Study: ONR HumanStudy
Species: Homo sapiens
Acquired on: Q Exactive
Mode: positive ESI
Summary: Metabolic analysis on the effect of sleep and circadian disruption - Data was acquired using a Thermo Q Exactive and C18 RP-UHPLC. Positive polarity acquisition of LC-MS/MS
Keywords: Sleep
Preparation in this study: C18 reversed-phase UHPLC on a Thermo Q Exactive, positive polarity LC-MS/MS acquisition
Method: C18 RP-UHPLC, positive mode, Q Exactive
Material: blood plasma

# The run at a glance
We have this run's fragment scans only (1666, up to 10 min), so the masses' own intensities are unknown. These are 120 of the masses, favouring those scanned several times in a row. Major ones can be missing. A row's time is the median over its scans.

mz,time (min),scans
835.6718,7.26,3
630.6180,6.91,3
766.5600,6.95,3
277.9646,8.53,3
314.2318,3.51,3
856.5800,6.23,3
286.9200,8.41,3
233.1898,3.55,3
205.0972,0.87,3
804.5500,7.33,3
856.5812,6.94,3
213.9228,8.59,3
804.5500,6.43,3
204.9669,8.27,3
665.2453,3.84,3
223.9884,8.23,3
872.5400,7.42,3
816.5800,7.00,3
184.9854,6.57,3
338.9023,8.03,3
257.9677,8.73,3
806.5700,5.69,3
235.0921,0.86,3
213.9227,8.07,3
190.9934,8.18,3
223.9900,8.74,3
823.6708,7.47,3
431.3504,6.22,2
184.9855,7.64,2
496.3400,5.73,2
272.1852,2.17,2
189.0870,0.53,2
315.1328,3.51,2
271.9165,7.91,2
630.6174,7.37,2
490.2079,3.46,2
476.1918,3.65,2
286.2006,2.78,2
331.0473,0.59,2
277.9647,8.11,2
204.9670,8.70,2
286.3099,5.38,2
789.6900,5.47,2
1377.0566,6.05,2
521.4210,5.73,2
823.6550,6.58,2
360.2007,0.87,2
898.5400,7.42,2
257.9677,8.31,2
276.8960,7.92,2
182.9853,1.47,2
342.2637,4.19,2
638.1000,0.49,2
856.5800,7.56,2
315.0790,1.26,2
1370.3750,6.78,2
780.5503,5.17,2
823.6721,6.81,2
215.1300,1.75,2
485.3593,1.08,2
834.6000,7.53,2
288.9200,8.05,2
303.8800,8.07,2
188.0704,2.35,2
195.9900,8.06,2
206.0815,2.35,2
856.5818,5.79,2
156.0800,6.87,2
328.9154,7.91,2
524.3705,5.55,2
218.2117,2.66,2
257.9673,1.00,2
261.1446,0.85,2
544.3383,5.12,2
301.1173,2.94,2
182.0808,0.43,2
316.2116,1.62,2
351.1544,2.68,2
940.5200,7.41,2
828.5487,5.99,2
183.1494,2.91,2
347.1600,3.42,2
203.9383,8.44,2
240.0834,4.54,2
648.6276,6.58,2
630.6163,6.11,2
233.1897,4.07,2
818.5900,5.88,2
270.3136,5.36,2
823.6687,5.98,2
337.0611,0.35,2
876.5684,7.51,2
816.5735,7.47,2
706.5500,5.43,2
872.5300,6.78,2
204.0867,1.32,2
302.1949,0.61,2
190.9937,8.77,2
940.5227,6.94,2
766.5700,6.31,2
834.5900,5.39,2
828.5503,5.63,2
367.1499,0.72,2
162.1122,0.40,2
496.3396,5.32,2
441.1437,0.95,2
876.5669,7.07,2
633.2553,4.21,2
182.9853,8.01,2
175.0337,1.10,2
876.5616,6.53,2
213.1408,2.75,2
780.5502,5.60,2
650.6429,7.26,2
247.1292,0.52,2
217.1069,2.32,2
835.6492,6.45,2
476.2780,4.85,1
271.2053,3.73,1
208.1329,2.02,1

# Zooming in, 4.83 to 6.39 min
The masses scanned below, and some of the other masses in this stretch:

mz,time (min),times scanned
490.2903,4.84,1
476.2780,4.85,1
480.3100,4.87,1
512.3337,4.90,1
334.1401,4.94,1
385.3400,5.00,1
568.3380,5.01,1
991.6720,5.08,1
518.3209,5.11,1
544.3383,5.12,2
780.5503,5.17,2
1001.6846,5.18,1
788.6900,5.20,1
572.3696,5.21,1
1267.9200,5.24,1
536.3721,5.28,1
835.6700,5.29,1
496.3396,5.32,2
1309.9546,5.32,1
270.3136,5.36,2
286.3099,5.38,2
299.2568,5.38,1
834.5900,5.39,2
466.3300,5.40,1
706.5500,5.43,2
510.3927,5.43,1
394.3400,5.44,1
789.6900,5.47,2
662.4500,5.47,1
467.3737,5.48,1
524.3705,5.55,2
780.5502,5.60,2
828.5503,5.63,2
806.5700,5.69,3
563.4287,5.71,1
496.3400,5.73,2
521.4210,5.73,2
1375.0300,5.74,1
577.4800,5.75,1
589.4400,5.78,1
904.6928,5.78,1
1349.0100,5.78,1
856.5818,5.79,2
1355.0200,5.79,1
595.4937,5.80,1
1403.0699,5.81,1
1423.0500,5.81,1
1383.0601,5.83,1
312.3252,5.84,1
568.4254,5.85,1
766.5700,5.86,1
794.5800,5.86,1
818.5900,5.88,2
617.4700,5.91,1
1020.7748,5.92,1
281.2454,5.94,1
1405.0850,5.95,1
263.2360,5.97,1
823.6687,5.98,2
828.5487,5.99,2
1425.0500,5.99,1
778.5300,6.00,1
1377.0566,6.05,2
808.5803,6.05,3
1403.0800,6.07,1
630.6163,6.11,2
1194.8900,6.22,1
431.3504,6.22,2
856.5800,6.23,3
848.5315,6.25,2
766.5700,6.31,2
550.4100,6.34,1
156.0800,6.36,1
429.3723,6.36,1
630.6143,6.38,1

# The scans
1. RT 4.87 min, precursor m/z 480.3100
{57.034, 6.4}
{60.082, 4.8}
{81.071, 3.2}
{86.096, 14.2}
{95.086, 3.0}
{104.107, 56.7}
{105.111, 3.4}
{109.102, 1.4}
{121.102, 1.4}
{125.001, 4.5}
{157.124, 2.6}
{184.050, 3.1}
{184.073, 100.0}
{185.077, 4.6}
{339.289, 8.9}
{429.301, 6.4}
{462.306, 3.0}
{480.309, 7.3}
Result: Composition C23H47NO7P+; not identified further.
Peak assignments: 57.034: C3H5O+; 60.082: C3H10N+; 86.096: C5H12N+; 104.107: C5H14NO+; 184.073: C5H15NO4P+; 339.289: C21H39O3+; 480.309: C23H47NO7P+ (precursor)

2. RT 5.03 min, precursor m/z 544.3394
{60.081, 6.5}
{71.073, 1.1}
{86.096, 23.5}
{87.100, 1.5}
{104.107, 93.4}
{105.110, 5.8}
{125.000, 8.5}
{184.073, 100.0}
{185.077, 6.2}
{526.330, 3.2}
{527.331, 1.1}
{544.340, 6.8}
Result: [M+H]+ of LPC 20:4, C28H50NO7P (rule-based lipid annotation).
Peak assignments: 60.081: C3H10N+; 86.096: C5H12N+; 104.107: C5H14NO+; 125.000: C2H6O4P+; 184.073: C5H15NO4P+; 544.340: C28H51NO7P+ (precursor)

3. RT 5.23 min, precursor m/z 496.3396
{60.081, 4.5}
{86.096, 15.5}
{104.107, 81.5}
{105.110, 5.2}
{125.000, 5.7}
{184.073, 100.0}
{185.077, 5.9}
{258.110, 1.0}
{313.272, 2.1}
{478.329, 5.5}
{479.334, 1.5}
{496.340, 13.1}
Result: Lipid: LPC 16:0 (C24H50NO7P, [M+H]+).
Peak assignments: 60.081: C3H10N+; 86.096: C5H12N+; 104.107: C5H14NO+; 125.000: C2H6O4P+; 184.073: C5H15NO4P+; 478.329: C24H49NO6P+ loss of H2O; 496.340: C24H51NO7P+ (precursor)

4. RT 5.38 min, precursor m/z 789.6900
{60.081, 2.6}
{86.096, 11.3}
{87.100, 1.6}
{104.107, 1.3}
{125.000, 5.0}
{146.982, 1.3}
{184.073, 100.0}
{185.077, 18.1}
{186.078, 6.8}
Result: C45H94N2O6P+; most likely C45H93N2O6P as [M+H]+. No structure assigned.
Peak assignments: 86.096: C5H12N+; 125.000: C2H6O4P+; 184.073: C5H15NO4P+

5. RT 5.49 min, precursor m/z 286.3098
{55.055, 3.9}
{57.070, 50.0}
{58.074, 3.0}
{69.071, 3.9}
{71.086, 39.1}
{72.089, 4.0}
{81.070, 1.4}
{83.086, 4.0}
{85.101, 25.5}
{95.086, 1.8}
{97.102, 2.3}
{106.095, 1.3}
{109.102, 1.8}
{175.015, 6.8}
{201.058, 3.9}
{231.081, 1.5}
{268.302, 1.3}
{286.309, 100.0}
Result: Composition C18H40NO+; not identified further.
Peak assignments: 55.055: C4H7+; 57.070: C4H9+; 69.071: C5H9+; 71.086: C5H11+; 83.086: C6H11+; 85.101: C6H13+; 97.102: C7H13+; 286.309: C18H40NO+ (precursor)

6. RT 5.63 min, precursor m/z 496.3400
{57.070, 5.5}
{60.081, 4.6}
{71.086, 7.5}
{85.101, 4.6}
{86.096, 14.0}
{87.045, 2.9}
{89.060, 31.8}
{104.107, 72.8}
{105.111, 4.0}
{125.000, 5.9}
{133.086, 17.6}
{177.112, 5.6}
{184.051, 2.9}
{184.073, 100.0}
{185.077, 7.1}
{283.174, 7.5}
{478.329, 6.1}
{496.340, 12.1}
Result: Lipid: LPC 16:0 (C24H50NO7P, [M+H]+).
Peak assignments: 57.070: C4H9+; 60.081: C3H10N+; 71.086: C5H11+; 85.101: C6H13+; 86.096: C5H12N+; 104.107: C5H14NO+; 125.000: C2H6O4P+; 184.073: C5H15NO4P+; 478.329: C24H49NO6P+ loss of H2O; 496.340: C24H51NO7P+ (precursor)

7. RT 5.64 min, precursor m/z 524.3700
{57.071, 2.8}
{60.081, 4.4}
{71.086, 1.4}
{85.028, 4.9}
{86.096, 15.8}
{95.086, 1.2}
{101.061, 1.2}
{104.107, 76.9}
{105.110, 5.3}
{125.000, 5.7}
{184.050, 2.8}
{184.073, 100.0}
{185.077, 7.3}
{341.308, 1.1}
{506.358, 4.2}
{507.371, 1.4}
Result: lysophosphatidylcholine; LPC 18:0; C26H54NO7P; [M+H]+.
Peak assignments: 60.081: C3H10N+; 85.028: C4H5O2+; 86.096: C5H12N+; 104.107: C5H14NO+; 125.000: C2H6O4P+; 184.073: C5H15NO4P+; 506.358: C26H53NO6P+ loss of H2O

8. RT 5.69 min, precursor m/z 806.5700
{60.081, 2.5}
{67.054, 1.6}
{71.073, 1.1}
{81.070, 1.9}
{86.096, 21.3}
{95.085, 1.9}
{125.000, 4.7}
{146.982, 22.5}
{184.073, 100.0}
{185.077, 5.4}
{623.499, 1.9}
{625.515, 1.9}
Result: [M+H]+ of PC 38:6, C46H80NO8P.
Peak assignments: 86.096: C5H12N+; 125.000: C2H6O4P+; 184.073: C5H15NO4P+

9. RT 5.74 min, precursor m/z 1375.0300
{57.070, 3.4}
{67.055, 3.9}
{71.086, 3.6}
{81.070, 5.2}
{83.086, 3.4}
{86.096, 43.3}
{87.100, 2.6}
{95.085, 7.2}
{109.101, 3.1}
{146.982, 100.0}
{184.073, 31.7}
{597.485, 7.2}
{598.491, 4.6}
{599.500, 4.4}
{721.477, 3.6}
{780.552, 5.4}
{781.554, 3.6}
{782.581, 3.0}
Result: Small ions: 95.085 C7H11+, 86.096 C5H12N+, 81.070 C6H9+. No formula scored well. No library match.

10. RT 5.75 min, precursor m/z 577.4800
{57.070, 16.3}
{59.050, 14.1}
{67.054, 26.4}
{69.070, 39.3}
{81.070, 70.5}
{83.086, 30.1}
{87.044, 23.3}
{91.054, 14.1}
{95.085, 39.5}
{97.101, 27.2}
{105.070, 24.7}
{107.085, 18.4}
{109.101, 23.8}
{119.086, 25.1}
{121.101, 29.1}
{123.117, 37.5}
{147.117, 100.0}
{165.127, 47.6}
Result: Tentative composition C36H65O5+. This scan alone may not settle the call.
Peak assignments: 57.070: C4H9+; 59.050: C3H7O+; 67.054: C5H7+; 69.070: C5H9+; 81.070: C6H9+; 83.086: C6H11+; 87.044: C4H7O2+; 91.054: C7H7+; 95.085: C7H11+; 97.101: C7H13+; 105.070: C8H9+; 107.085: C8H11+; 109.101: C8H13+; 119.086: C9H11+; 121.101: C9H13+; 123.117: C9H15+; 147.117: C11H15+; 165.127: C11H17O+

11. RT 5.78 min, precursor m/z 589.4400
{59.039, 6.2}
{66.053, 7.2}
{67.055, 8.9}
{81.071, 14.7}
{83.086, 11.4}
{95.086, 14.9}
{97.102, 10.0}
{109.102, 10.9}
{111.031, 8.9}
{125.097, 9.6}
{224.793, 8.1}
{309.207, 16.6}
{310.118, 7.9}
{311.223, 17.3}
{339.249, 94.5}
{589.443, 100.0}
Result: Small ions: 125.097 C8H13O+, 109.102 C8H13+, 97.102 C7H13+, 95.086 C7H11+, 83.086 C6H11+, 81.071 C6H9+, 67.055 C5H7+. Ranked ion formulas (unconfirmed): C31H61N2O8+, score 0.10. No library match.

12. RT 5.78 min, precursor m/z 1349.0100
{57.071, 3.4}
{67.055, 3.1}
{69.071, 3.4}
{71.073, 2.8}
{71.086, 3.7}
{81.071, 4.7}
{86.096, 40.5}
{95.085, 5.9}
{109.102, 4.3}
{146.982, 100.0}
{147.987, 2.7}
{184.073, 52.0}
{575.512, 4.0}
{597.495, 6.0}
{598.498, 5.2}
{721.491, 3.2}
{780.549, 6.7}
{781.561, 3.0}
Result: Small ions: 95.085 C7H11+, 86.096 C5H12N+. No formula scored well. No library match.

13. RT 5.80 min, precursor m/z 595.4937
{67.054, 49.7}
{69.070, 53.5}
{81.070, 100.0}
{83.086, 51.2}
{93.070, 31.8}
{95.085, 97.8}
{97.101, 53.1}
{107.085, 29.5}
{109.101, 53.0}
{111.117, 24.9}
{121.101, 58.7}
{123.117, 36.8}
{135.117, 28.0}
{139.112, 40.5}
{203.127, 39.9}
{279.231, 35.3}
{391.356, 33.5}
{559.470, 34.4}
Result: C36H67O6+; most likely C36H66O6 as [M+H]+. No structure assigned.
Peak assignments: 67.054: C5H7+; 69.070: C5H9+; 81.070: C6H9+; 83.086: C6H11+; 93.070: C7H9+; 95.085: C7H11+; 97.101: C7H13+; 107.085: C8H11+; 109.101: C8H13+; 111.117: C8H15+; 121.101: C9H13+; 123.117: C9H15+; 135.117: C10H15+; 139.112: C9H15O+; 203.127: C10H19O4+; 279.231: C18H31O2+; 391.356: C26H47O2+; 559.470: C36H63O4+ loss of 2 H2O

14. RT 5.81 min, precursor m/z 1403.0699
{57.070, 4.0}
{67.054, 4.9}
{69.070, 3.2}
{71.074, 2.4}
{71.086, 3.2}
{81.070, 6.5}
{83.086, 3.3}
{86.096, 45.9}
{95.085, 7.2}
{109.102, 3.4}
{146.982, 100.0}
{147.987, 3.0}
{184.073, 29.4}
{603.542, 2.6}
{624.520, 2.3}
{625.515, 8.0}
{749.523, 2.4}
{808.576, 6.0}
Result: Small ions: 95.085 C7H11+, 86.096 C5H12N+, 81.070 C6H9+. No formula scored well. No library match.

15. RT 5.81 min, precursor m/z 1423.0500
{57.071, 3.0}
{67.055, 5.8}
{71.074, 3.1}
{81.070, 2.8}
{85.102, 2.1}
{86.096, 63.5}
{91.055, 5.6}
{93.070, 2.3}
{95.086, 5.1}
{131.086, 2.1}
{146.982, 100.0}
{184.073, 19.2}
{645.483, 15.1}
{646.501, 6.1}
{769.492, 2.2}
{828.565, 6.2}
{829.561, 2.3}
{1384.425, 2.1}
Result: Small ions: 95.086 C7H11+, 91.055 C7H7+, 86.096 C5H12N+, 67.055 C5H7+. No formula scored well. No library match.

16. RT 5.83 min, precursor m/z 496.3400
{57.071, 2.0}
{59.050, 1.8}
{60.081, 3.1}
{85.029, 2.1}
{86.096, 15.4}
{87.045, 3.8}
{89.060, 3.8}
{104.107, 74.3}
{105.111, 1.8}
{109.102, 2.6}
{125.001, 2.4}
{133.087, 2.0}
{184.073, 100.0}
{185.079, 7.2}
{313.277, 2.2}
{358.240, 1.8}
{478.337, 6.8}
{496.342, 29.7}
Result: Level 3: LPC 16:0 | C24H50NO7P | [M+H]+. The spectrum gives chain length, not branching or attachment site.
Peak assignments: 86.096: C5H12N+; 104.107: C5H14NO+; 184.073: C5H15NO4P+; 496.342: C24H51NO7P+ (precursor)

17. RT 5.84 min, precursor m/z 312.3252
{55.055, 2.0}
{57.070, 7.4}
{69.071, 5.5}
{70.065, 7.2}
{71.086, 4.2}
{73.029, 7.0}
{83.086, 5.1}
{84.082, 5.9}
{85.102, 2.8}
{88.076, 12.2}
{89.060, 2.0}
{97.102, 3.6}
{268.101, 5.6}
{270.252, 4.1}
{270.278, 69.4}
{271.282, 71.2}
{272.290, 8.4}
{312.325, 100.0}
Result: Tentative composition C20H42NO+.
Peak assignments: 57.070: C4H9+; 69.071: C5H9+; 70.065: C4H8N+; 71.086: C5H11+; 83.086: C6H11+; 84.082: C5H10N+; 88.076: C4H10NO+; 97.102: C7H13+; 270.278: C17H36NO+ loss of C3H6; 312.325: C20H42NO+ (precursor)

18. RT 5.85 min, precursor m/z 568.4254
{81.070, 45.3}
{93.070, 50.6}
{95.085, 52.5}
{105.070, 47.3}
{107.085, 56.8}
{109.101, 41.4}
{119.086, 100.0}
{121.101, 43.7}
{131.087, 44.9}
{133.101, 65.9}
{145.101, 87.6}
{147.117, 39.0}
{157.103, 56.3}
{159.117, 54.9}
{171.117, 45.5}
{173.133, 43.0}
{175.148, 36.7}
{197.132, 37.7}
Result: Small ions: 173.133 C13H17+, 171.117 C13H15+, 159.117 C12H15+, 147.117 C11H15+, 145.101 C11H13+, 133.101 C10H13+, 121.101 C9H13+, 119.086 C9H11+, 109.101 C8H13+, 107.085 C8H11+, 105.070 C8H9+, 95.085 C7H11+, 93.070 C7H9+, 81.070 C6H9+. No formula scored well. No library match.

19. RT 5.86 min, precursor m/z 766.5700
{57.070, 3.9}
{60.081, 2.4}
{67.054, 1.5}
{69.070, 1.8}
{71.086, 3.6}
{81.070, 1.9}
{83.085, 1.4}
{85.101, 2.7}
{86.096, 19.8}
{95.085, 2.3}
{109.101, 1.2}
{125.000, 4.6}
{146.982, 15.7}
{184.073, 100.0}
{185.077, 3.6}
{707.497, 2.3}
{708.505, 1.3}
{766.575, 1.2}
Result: Tentative composition C44H81NO7P+.
Peak assignments: 86.096: C5H12N+; 125.000: C2H6O4P+; 184.073: C5H15NO4P+; 766.575: C44H81NO7P+ (precursor)

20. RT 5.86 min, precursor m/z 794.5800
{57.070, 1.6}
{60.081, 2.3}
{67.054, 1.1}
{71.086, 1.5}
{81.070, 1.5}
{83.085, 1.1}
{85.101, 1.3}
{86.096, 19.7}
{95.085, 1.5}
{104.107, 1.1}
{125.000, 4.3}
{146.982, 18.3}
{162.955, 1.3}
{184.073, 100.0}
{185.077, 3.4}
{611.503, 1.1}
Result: Tentative composition C42H83NO10P+. What was isolated is the M+2 isotope of that ion.

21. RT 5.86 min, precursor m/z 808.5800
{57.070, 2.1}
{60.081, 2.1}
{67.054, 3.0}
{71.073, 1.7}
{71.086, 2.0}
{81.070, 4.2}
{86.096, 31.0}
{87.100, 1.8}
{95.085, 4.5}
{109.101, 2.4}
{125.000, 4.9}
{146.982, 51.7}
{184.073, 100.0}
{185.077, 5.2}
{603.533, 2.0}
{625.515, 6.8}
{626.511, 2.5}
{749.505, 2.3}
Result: Tentative composition C44H84NNaO8P+.
Peak assignments: 81.070: C6H9+; 86.096: C5H12N+; 95.085: C7H11+; 146.982: C2H5NaO4P+

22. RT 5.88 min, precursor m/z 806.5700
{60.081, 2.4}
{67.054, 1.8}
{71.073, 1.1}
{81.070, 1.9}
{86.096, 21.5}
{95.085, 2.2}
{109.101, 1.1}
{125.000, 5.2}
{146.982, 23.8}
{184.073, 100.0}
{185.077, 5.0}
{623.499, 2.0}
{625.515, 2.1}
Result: [M+H]+ of PC 38:6, C46H80NO8P.
Peak assignments: 86.096: C5H12N+; 125.000: C2H6O4P+; 184.073: C5H15NO4P+

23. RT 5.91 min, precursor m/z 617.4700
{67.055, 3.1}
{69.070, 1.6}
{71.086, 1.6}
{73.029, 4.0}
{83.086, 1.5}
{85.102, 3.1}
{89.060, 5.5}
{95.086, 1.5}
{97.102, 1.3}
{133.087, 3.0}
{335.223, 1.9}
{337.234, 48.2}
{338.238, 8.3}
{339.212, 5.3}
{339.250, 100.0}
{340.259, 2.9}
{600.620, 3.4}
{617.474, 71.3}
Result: Tentative composition C36H66NaO6+.
Peak assignments: 337.234: C18H34NaO4+; 339.250: C18H36NaO4+; 617.474: C36H66NaO6+ (precursor)

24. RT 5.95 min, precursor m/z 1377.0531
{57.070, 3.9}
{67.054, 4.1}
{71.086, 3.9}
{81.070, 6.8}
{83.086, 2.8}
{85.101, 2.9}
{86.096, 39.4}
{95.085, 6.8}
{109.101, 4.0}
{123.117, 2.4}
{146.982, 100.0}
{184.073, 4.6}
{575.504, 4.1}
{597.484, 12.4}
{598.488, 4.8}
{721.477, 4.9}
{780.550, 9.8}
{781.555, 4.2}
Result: Small ions: 95.085 C7H11+, 86.096 C5H12N+, 81.070 C6H9+. No formula scored well. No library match.

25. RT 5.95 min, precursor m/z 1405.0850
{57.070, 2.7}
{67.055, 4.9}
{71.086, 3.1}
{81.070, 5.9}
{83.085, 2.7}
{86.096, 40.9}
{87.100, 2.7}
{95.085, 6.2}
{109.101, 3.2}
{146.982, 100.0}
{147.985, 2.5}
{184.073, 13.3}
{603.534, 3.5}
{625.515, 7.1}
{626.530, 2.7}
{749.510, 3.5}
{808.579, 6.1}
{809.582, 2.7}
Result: Small ions: 95.085 C7H11+, 86.096 C5H12N+, 81.070 C6H9+. No formula scored well. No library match.

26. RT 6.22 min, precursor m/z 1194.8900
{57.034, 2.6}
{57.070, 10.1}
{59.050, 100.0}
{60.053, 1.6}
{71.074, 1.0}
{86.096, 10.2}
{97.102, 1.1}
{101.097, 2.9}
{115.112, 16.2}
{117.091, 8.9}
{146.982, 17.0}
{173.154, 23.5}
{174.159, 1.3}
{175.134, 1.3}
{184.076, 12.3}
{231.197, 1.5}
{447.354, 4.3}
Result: Small ions: 86.096 C5H12N+, 59.050 C3H7O+, 57.070 C4H9+. No formula scored well. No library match.

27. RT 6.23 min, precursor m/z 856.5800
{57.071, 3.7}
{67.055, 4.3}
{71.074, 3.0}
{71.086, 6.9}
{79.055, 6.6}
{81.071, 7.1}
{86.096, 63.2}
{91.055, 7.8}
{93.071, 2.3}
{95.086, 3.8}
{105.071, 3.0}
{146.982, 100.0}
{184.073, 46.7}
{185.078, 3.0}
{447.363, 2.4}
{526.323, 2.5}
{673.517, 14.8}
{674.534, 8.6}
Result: [M+Na]+ of PC 40:6, C48H84NO8P.
Peak assignments: 67.055: C5H7+; 71.086: C5H11+; 79.055: C6H7+; 81.071: C6H9+; 86.096: C5H12N+; 91.055: C7H7+; 146.982: C2H5NaO4P+

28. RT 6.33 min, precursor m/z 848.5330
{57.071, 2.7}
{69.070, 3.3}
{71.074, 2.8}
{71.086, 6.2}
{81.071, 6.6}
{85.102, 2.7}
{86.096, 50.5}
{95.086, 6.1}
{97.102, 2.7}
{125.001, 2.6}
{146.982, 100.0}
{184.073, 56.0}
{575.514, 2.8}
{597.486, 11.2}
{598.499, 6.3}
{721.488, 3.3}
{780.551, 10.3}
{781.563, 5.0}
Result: Small ions: 95.086 C7H11+, 86.096 C5H12N+, 81.071 C6H9+, 71.086 C5H11+. No formula scored well. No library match.

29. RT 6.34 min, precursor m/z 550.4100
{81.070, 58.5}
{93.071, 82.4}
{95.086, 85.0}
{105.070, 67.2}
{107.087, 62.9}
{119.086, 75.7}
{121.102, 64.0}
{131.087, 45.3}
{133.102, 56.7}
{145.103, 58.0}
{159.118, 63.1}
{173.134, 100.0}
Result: Composition C32H56NO6+; not identified further. Likely class: Prenol lipids.
Structure candidates for C32H52O6 [M+NH4]+, most likely first: alisol A 24-acetate, CC(=O)OC(C(O)CC(C)C1=C2CC(O)C3C4(C)CCC(=O)C(C)(C)C4CCC3(C)C2(C)CC1)C(C)(C)O: 14%; C=C(C=CCC(COCCO)C1CCC2(C(CCCO)C(=C(C)C=O)CCC2(C)O)C1O)CCC=C(C)C (in silico): 3%; something else: 83%
Peak assignments: 81.070: C6H9+; 93.071: C7H9+; 95.086: C7H11+; 105.070: C8H9+; 119.086: C9H11+; 121.102: C9H13+; 133.102: C10H13+; 159.118: C12H15+

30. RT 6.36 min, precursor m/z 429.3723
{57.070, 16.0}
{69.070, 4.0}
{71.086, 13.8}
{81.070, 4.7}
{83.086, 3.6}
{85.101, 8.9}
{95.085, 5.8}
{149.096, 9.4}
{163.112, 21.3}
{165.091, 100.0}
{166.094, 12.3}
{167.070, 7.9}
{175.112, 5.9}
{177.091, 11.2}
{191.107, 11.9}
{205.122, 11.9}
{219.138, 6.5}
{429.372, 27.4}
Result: Composition C29H49O2+; not identified further. Likely class: Prenol lipids.
Peak assignments: 57.070: C4H9+; 71.086: C5H11+; 81.070: C6H9+; 85.101: C6H13+; 95.085: C7H11+; 149.096: C10H13O+; 163.112: C11H15O+; 165.091: C10H13O2+; 175.112: C12H15O+; 177.091: C11H13O2+; 191.107: C12H15O2+; 205.122: C13H17O2+; 219.138: C14H19O2+; 429.372: C29H49O2+ (precursor)

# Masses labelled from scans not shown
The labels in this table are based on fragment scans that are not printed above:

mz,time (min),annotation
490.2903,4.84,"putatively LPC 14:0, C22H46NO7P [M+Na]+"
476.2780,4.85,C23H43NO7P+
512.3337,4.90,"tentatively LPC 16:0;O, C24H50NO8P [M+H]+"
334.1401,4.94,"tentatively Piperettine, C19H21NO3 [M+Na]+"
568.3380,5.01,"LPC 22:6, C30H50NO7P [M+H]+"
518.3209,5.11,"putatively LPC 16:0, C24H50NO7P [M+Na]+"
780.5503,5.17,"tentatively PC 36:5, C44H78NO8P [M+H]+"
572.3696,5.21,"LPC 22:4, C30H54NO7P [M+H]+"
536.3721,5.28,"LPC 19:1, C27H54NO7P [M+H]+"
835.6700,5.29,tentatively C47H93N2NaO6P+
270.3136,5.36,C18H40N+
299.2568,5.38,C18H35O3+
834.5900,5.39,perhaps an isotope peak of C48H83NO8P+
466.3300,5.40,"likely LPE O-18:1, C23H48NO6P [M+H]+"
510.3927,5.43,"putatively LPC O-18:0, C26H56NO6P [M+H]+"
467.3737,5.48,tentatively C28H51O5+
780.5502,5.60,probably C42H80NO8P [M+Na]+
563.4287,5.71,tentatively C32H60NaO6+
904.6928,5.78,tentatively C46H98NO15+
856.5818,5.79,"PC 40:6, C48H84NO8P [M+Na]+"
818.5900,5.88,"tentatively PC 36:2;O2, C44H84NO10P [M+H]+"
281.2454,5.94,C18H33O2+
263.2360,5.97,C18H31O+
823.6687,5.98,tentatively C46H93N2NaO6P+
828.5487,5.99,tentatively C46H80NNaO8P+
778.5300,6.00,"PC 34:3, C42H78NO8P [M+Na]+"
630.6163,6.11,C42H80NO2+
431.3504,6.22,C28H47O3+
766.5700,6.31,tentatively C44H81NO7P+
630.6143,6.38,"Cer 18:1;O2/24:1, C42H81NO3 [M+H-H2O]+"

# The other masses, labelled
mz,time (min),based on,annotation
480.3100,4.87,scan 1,C23H47NO7P+
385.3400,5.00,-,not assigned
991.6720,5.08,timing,probably [2M+H]+ of the molecule that gives 518.3209 (putatively LPC 16:0)
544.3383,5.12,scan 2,"LPC 20:4, C28H50NO7P [M+H]+"
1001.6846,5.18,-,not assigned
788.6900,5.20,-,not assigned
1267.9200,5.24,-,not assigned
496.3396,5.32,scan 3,"LPC 16:0, C24H50NO7P [M+H]+"
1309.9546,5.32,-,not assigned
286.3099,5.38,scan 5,C18H40NO+
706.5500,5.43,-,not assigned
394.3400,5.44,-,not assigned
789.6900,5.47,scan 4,probably C45H93N2O6P [M+H]+
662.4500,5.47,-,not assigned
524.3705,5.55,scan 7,"LPC 18:0, C26H54NO7P [M+H]+"
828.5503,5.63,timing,probably [M+Na]+ of the molecule that gives 806.5700 (PC 38:6)
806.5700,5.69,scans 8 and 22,"PC 38:6, C46H80NO8P [M+H]+"
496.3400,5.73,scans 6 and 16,"LPC 16:0, C24H50NO7P [M+H]+"
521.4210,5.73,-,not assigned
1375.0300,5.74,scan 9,not assigned
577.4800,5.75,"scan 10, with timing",probably [M+H-H2O]+ of the molecule that gives 595.4937 (C36H66O6)
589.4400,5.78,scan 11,not assigned
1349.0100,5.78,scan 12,not assigned
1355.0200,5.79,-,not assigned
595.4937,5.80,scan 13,probably C36H66O6 [M+H]+
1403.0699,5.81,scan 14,not assigned
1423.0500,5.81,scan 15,not assigned
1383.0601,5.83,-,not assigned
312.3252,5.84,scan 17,tentatively C20H42NO+
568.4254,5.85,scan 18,not assigned
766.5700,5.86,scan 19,tentatively C44H81NO7P+
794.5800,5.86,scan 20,perhaps an isotope peak of C42H83NO10P+
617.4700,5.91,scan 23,tentatively C36H66NaO6+
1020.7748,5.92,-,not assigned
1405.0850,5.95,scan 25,not assigned
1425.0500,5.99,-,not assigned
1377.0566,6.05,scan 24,not assigned
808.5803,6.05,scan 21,tentatively C44H84NNaO8P+
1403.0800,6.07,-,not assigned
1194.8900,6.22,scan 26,not assigned
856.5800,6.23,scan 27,"PC 40:6, C48H84NO8P [M+Na]+"
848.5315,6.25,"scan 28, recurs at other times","not assigned (perhaps background, or a peak's tail)"
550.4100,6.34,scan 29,C32H56NO6+
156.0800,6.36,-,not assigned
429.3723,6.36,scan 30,C29H49O2+

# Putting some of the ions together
- At 5.11 min, 2 masses probably come from one molecule, putatively LPC 16:0 (C24H50NO7P): 518.3209 [M+Na]+ and 991.6720 [2M+H]+.
- At 5.69 min, 2 masses probably come from one molecule, PC 38:6 (C46H80NO8P): 806.5700 [M+H]+ and 828.5503 [M+Na]+.
- At 5.80 min, 2 masses probably come from one molecule, C36H66O6: 595.4937 [M+H]+ and 577.4800 [M+H-H2O]+.